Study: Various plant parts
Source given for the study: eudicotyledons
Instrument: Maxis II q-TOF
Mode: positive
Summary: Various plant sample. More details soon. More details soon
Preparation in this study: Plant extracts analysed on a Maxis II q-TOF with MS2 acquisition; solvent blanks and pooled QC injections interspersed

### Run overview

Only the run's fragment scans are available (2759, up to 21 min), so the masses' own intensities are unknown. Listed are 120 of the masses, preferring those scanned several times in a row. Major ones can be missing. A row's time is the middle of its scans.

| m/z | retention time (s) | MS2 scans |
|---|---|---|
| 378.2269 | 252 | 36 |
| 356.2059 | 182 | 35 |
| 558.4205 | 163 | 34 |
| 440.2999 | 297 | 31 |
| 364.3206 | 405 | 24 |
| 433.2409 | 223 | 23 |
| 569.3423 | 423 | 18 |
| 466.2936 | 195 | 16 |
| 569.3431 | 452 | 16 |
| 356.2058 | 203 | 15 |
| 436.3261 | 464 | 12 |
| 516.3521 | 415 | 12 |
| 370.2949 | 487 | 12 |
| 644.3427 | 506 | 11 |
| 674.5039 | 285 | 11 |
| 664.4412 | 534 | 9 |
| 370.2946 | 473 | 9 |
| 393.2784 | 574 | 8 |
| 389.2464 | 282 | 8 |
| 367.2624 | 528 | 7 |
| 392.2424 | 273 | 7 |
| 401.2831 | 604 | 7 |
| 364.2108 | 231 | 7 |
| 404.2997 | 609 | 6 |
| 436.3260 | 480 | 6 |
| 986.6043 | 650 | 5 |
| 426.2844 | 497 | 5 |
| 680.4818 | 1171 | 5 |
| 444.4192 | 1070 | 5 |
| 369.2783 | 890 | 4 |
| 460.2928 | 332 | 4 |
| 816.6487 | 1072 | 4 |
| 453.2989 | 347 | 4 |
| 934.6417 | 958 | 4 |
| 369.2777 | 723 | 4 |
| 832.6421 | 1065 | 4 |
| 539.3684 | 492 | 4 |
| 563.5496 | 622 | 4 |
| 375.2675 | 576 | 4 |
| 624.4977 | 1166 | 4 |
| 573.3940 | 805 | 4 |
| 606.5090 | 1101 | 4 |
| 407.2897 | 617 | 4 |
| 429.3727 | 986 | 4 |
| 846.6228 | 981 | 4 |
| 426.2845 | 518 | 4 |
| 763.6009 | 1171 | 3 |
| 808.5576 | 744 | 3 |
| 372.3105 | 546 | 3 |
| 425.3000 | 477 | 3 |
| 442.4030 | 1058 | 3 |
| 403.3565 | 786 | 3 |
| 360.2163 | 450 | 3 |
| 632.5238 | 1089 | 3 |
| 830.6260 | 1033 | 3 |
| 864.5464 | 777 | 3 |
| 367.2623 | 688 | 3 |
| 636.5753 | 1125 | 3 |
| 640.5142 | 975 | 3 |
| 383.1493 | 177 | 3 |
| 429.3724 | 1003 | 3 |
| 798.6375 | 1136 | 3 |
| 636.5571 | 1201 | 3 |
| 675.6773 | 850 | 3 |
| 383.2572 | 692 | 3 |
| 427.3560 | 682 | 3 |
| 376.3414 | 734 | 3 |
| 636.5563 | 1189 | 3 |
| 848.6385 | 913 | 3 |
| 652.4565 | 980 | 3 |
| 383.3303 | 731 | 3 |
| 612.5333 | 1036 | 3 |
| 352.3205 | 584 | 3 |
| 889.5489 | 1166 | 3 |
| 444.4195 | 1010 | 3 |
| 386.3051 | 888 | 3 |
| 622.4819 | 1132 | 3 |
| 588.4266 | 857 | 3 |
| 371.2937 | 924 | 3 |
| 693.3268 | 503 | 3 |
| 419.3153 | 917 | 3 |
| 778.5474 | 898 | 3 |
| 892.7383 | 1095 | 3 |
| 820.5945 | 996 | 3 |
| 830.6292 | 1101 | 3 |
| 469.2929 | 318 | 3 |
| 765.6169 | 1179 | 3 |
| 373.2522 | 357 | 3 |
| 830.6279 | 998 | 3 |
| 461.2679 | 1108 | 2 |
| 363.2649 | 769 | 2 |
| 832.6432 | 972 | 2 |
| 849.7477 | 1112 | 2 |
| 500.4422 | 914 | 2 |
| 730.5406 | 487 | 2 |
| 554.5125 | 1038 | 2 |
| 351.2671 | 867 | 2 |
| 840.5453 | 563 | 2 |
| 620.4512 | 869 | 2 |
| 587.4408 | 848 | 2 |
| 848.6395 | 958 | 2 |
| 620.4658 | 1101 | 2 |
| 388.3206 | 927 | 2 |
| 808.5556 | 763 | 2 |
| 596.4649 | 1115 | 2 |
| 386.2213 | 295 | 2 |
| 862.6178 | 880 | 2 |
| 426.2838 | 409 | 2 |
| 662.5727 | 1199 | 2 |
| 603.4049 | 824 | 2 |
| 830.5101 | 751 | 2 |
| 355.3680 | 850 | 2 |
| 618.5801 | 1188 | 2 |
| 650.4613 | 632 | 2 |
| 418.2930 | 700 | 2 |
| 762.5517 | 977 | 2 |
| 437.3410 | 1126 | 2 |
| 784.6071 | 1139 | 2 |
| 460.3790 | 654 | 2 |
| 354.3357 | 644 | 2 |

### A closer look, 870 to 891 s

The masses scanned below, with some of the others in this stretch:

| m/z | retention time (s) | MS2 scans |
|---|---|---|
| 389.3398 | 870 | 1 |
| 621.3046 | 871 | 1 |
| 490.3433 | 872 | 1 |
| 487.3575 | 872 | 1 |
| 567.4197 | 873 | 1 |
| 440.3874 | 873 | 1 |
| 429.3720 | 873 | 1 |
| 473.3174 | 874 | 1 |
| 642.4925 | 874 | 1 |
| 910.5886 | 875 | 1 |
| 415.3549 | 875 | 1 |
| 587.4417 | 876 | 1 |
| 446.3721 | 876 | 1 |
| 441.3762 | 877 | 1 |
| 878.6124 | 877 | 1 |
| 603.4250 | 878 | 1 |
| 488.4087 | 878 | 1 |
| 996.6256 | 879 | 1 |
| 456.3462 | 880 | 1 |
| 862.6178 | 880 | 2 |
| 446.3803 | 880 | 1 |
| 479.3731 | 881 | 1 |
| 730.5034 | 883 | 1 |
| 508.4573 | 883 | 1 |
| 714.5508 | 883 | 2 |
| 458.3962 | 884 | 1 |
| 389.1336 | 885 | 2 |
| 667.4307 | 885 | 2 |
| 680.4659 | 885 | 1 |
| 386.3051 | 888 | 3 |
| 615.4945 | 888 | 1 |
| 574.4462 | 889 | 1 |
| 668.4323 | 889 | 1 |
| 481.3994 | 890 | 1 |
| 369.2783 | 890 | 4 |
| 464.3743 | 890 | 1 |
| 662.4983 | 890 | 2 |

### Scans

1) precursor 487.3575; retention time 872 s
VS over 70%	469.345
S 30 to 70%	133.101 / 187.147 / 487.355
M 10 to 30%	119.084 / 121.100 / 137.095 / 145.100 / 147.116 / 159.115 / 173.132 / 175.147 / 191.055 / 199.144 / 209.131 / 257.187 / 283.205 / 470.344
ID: Neutral losses: H2O to 469.345. By mass alone: 145.100 C11H13+, 119.084 C9H11+.

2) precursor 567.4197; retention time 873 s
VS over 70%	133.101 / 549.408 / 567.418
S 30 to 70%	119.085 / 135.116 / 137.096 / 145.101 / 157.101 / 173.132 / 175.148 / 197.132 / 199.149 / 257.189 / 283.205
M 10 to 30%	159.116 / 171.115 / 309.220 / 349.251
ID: C40H55O2+; most likely C40H54O2 as [M+H]+. No structure assigned.
Fragment ions: 119.085 = C9H11+ | 137.096 = C9H13O+ | 145.101 = C11H13+ | 157.101 = C12H13+ | 159.116 = C12H15+ | 171.115 = C13H15+ | 197.132 = C15H17+ | 257.189 = C18H25O+ | 283.205 = C20H27O+ | 309.220 = C22H29O+ | 349.251 = C25H33O+ | 549.408 = C40H53O+ (loss of H2O) | 567.418 = C40H55O2+ (precursor)

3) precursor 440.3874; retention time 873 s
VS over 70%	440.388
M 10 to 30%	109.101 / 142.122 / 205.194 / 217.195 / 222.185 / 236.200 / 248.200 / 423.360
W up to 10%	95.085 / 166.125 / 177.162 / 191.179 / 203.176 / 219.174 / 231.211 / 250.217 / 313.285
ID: Tentative composition C30H50NO+.
Fragment ions: 95.085 = C7H11+ | 109.101 = C8H13+ | 142.122 = C8H16NO+ | 177.162 = C13H21+ | 191.179 = C14H23+ | 205.194 = C15H25+ | 217.195 = C16H25+ | 219.174 = C15H23O+ | 222.185 = C14H24NO+ | 236.200 = C15H26NO+ | 248.200 = C16H26NO+ | 250.217 = C16H28NO+ | 423.360 = C30H47O+ (loss of NH3) | 440.388 = C30H50NO+ (precursor)
Structure candidates for C30H49NO [M+H]+, most likely first: C=C(C)C1CCC2(C)CCC3(C)C(CCC4C5(C)CCC(=NO)C(C)(C)C5CCC43C)C12, p=0.14 | C=C(C)C1CCC2(C)CCC3(C)C(CCC4C5(C)CC=C(NO)C(C)(C)C5CCC43C)C12, p=0.09 | not listed, p=0.77

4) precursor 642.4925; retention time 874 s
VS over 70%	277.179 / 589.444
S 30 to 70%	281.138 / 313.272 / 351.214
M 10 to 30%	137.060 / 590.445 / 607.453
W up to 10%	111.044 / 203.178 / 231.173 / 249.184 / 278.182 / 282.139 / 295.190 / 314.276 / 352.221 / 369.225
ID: C36H68NO8+; most likely C36H64O8 as [M+NH4]+. No structure assigned.
Fragment ions: 111.044 = C6H7O2+ | 137.060 = C8H9O2+ | 231.173 = C16H23O+ | 249.184 = C16H25O2+ | 277.179 = C17H25O3+ | 281.138 = C15H21O5+ | 295.190 = C17H27O4+ | 313.272 = C19H37O3+ | 351.214 = C20H31O5+ | 369.225 = C20H33O6+ | 589.444 = C36H61O6+ (loss of 2 H2O + NH3) | 607.453 = C36H63O7+ (loss of H2O + NH3)

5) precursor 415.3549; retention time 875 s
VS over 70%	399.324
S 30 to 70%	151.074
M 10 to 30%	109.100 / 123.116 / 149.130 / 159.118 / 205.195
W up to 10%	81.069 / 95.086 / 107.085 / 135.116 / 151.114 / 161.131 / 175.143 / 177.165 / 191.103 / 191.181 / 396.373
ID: Tentative composition C28H47O2+.
Fragment ions: 81.069 = C6H9+ | 107.085 = C8H11+ | 151.074 = C9H11O2+ | 205.195 = C15H25+ | 399.324 = C27H43O2+ (loss of CH4)
Structure candidates for C28H46O2 [M+H]+, most likely first: Cholesterol Formate, CC(C)CCCC(C)C1CCC2C3CC=C4CC(OC=O)CCC4(C)C3CCC12C, p=0.20 | C=C(C)CCCCC(C)(O)C1CCC2C3CC=C4CC(O)CCC4(C)C3CCC21C, p=0.03 | not listed, p=0.77

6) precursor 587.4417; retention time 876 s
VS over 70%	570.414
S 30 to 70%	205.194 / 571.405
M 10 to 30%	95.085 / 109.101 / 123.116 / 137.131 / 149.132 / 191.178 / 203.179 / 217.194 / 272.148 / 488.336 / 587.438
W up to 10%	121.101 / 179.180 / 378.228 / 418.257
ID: Tentative composition C35H59N2O5+.
Fragment ions: 95.085 = C7H11+ | 109.101 = C8H13+ | 137.131 = C10H17+ | 191.178 = C14H23+ | 203.179 = C15H23+ | 205.194 = C15H25+ | 217.194 = C16H25+ | 272.148 = C13H22NO5+ | 378.228 = C21H32NO5+ | 418.257 = C24H36NO5+ | 488.336 = C29H46NO5+ (loss of C6H13N) | 570.414 = C35H56NO5+ (loss of NH3) | 587.438 = C35H59N2O5+ (precursor)

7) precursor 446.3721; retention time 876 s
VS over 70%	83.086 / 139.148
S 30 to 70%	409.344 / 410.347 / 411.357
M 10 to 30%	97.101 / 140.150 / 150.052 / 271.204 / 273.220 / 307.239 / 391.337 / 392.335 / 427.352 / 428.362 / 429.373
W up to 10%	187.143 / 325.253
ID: Neutral losses: H2O to 428.362. By mass alone: 139.148 C10H19+, 97.101 C7H13+, 83.086 C6H11+. Formula candidates: C27H48N3O2+, score 0.42.

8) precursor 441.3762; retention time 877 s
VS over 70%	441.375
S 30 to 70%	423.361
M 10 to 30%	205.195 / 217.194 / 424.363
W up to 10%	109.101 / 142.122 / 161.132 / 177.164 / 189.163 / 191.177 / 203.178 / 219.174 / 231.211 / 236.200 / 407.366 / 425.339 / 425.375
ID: By mass alone: 109.101 C8H13+.

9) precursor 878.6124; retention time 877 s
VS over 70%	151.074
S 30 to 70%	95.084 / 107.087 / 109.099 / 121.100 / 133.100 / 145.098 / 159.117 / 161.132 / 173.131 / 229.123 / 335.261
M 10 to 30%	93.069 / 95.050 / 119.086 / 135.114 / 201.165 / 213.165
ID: By mass alone: 159.117 C12H15+, 95.084 C7H11+, 93.069 C7H9+.

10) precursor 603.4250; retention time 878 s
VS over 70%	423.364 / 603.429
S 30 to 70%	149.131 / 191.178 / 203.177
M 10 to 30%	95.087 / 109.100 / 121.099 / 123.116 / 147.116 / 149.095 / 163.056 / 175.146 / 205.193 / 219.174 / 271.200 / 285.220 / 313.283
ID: By mass alone: 109.100 C8H13+.

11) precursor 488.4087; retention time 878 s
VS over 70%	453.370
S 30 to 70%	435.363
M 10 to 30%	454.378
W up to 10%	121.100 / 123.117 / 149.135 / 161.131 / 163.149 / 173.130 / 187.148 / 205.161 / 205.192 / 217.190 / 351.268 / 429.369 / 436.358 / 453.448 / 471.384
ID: C31H54NO3+; most likely C31H50O3 as [M+NH4]+. No structure assigned. This scan alone may not settle the call.
Fragment ions: 187.148 = C14H19+ | 453.370 = C31H49O2+ (loss of H2O + NH3) | 454.378 = C31H50O2+•

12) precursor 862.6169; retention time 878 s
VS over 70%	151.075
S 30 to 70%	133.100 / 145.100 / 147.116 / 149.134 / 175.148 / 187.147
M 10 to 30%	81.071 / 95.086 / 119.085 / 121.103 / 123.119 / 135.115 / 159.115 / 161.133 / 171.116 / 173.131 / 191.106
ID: By mass alone: 171.116 C13H15+, 151.075 C9H11O2+, 145.100 C11H13+, 119.085 C9H11+, 95.086 C7H11+.

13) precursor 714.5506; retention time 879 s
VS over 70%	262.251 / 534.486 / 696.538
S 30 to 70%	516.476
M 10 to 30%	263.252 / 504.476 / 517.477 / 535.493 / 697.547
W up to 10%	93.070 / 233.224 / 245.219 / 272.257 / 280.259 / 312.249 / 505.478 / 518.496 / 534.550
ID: C40H76NO9+; most likely C40H75NO9 as [M+H]+. No structure assigned.
Fragment ions: 233.224 = C17H29+ | 262.251 = C18H32N+ | 272.257 = C16H34NO2+ | 504.476 = C33H62NO2+ | 516.476 = C34H62NO2+ | 534.486 = C34H64NO3+ | 696.538 = C40H74NO8+ (loss of H2O) | 697.547 = C40H75NO8+•

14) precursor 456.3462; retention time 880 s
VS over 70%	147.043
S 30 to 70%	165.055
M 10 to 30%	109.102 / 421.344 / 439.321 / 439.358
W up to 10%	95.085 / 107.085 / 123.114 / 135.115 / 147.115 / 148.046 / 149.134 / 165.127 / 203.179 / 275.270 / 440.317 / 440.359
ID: C29H46NO3+; most likely C29H42O3 as [M+NH4]+. No structure assigned.
Fragment ions: 95.085 = C7H11+ | 107.085 = C8H11+ | 109.102 = C8H13+ | 147.043 = C9H7O2+ | 165.127 = C11H17O+

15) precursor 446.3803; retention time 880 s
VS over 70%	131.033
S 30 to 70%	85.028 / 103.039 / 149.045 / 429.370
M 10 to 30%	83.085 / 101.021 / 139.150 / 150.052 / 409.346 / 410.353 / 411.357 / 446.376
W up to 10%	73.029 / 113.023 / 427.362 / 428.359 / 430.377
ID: By mass alone: 113.023 C5H5O3+, 103.039 C4H7O3+, 85.028 C4H5O2+, 83.085 C6H11+.

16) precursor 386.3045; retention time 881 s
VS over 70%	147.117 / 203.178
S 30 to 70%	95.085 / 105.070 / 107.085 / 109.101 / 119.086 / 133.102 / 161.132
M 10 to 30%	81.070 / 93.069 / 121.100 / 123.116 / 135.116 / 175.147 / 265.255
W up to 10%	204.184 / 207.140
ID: C25H40NO2+; most likely C25H36O2 as [M+NH4]+. No structure assigned.
Fragment ions: 81.070 = C6H9+ | 93.069 = C7H9+ | 95.085 = C7H11+ | 105.070 = C8H9+ | 107.085 = C8H11+ | 109.101 = C8H13+ | 119.086 = C9H11+ | 203.178 = C15H23+

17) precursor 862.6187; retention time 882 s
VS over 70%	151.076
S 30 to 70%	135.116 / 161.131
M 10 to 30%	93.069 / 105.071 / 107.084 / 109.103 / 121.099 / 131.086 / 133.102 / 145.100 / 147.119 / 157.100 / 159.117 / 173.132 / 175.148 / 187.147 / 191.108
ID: By mass alone: 159.117 C12H15+, 157.100 C12H13+, 151.076 C9H11O2+, 145.100 C11H13+, 93.069 C7H9+.

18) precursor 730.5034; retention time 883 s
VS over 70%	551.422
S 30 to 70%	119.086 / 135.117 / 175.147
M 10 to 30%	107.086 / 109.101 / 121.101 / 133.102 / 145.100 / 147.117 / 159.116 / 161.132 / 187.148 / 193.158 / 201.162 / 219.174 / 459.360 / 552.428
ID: Tentative composition C46H68NO6+.
Fragment ions: 107.086 = C8H11+ | 109.101 = C8H13+ | 119.086 = C9H11+ | 145.100 = C11H13+ | 159.116 = C12H15+ | 187.148 = C14H19+ | 193.158 = C13H21O+ | 219.174 = C15H23O+ | 459.360 = C33H47O+ | 551.422 = C40H55O+

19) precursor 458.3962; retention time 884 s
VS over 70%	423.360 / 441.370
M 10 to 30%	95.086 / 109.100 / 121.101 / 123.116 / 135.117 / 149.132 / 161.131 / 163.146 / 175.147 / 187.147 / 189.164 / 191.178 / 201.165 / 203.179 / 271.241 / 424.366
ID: C30H52NO2+; most likely C30H48O2 as [M+NH4]+. No structure assigned.
Fragment ions: 109.100 = C8H13+ | 187.147 = C14H19+ | 189.164 = C14H21+ | 191.178 = C14H23+ | 203.179 = C15H23+ | 271.241 = C20H31+ | 423.360 = C30H47O+ (loss of H2O + NH3) | 441.370 = C30H49O2+ (loss of NH3)

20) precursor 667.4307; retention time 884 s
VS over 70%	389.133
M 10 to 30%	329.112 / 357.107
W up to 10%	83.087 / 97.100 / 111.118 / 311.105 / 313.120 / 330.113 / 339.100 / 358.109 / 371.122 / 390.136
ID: Formula candidates: C39H59N2O7+, score 0.13.

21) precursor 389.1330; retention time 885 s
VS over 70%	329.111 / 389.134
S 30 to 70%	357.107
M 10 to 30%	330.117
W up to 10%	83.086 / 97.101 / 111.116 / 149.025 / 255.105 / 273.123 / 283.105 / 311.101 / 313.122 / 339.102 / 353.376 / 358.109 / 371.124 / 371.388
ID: Tentative composition C19H21N2O7+.
Fragment ions: 97.101 = C7H13+ | 111.116 = C8H15+ | 311.101 = C17H15N2O4+ (loss of C2H6O3) | 329.111 = C17H17N2O5+ (loss of C2H4O2) | 357.107 = C18H17N2O6+ (loss of CH4O) | 389.134 = C19H21N2O7+ (precursor)

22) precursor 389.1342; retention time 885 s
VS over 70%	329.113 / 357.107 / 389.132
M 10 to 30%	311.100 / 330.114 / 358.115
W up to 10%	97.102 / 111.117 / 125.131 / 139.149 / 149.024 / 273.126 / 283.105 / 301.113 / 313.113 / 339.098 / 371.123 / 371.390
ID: Tentative composition C19H21N2O7+.
Fragment ions: 111.117 = C8H15+ | 283.105 = C16H15N2O3+ | 311.100 = C17H15N2O4+ (loss of C2H6O3) | 329.113 = C17H17N2O5+ (loss of C2H4O2) | 357.107 = C18H17N2O6+ (loss of CH4O) | 358.115 = C18H18N2O6+• | 371.123 = C19H19N2O6+ (loss of H2O) | 389.132 = C19H21N2O7+ (precursor)

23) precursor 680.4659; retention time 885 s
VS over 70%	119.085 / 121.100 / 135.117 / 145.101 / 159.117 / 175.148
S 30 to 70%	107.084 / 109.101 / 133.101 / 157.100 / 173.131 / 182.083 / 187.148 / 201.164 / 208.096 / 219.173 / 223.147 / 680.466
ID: By mass alone: 157.100 C12H13+, 145.101 C11H13+, 119.085 C9H11+, 109.101 C8H13+.

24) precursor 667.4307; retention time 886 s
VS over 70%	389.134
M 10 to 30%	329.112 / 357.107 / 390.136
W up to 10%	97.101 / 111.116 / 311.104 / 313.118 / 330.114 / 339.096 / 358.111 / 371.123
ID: Formula candidates: C39H59N2O7+, score 0.15.

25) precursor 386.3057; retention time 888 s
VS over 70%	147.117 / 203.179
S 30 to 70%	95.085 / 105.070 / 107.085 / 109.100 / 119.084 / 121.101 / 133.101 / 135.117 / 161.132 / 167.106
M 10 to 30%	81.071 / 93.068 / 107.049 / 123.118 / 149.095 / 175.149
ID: C25H40NO2+; most likely C25H36O2 as [M+NH4]+. No structure assigned.
Fragment ions: 81.071 = C6H9+ | 95.085 = C7H11+ | 105.070 = C8H9+ | 107.049 = C7H7O+ | 107.085 = C8H11+ | 109.100 = C8H13+ | 119.084 = C9H11+ | 149.095 = C10H13O+ | 167.106 = C10H15O2+ | 203.179 = C15H23+

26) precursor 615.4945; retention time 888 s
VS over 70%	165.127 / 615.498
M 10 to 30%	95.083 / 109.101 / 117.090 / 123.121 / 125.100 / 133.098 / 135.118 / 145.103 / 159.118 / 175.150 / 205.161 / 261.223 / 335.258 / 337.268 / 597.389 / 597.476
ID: Tentative composition C39H67O5+. This scan alone may not settle the call.

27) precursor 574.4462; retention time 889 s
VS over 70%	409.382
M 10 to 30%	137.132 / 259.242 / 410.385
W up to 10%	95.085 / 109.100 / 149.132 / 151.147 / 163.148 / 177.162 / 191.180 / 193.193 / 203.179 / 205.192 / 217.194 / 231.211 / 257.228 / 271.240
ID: C35H60NO5+; most likely C35H56O5 as [M+NH4]+. No structure assigned.
Fragment ions: 95.085 = C7H11+ | 137.132 = C10H17+ | 151.147 = C11H19+ | 203.179 = C15H23+ | 259.242 = C19H31+ | 409.382 = C30H49+

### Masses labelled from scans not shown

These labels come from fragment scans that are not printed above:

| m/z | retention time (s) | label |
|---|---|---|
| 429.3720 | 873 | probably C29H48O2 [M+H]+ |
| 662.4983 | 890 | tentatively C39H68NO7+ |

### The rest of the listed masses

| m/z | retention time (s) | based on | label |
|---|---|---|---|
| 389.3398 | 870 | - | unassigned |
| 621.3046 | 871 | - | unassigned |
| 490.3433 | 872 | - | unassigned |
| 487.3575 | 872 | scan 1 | unassigned |
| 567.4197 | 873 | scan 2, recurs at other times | probably C40H54O2 [M+H]+ (perhaps background, or a peak's tail) |
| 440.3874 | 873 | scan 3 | tentatively C30H50NO+ |
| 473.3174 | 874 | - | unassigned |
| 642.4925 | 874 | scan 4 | probably C36H64O8 [M+NH4]+ |
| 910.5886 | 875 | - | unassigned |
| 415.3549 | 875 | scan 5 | tentatively C28H47O2+ |
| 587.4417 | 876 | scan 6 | tentatively C35H59N2O5+ |
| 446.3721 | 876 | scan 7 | unassigned |
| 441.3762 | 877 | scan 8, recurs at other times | unassigned (perhaps background, or a peak's tail) |
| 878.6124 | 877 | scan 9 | unassigned |
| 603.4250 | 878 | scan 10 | unassigned |
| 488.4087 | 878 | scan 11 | probably C31H50O3 [M+NH4]+ |
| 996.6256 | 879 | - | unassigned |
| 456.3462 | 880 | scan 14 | probably C29H42O3 [M+NH4]+ |
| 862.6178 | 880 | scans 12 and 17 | unassigned |
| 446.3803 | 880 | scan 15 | unassigned |
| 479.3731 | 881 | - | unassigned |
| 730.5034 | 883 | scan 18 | tentatively C46H68NO6+ |
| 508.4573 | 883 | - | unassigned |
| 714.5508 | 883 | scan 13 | probably C40H75NO9 [M+H]+ |
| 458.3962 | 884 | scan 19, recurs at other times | probably C30H48O2 [M+NH4]+ (perhaps background, or a peak's tail) |
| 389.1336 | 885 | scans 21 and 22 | tentatively C19H21N2O7+ |
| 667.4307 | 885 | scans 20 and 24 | unassigned |
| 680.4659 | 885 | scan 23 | unassigned |
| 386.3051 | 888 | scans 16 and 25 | probably C25H36O2 [M+NH4]+ |
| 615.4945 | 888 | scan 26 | tentatively C39H67O5+ |
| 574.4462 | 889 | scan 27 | probably C35H56O5 [M+NH4]+ |
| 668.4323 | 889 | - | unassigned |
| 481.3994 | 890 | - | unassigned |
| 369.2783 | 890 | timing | probably [M+H]+ of the molecule that gives 386.3051 (C25H36O2) |
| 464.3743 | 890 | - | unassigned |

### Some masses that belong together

- At 888 s, 2 masses probably come from one molecule, C25H36O2: 386.3051 [M+NH4]+ and 369.2783 [M+H]+.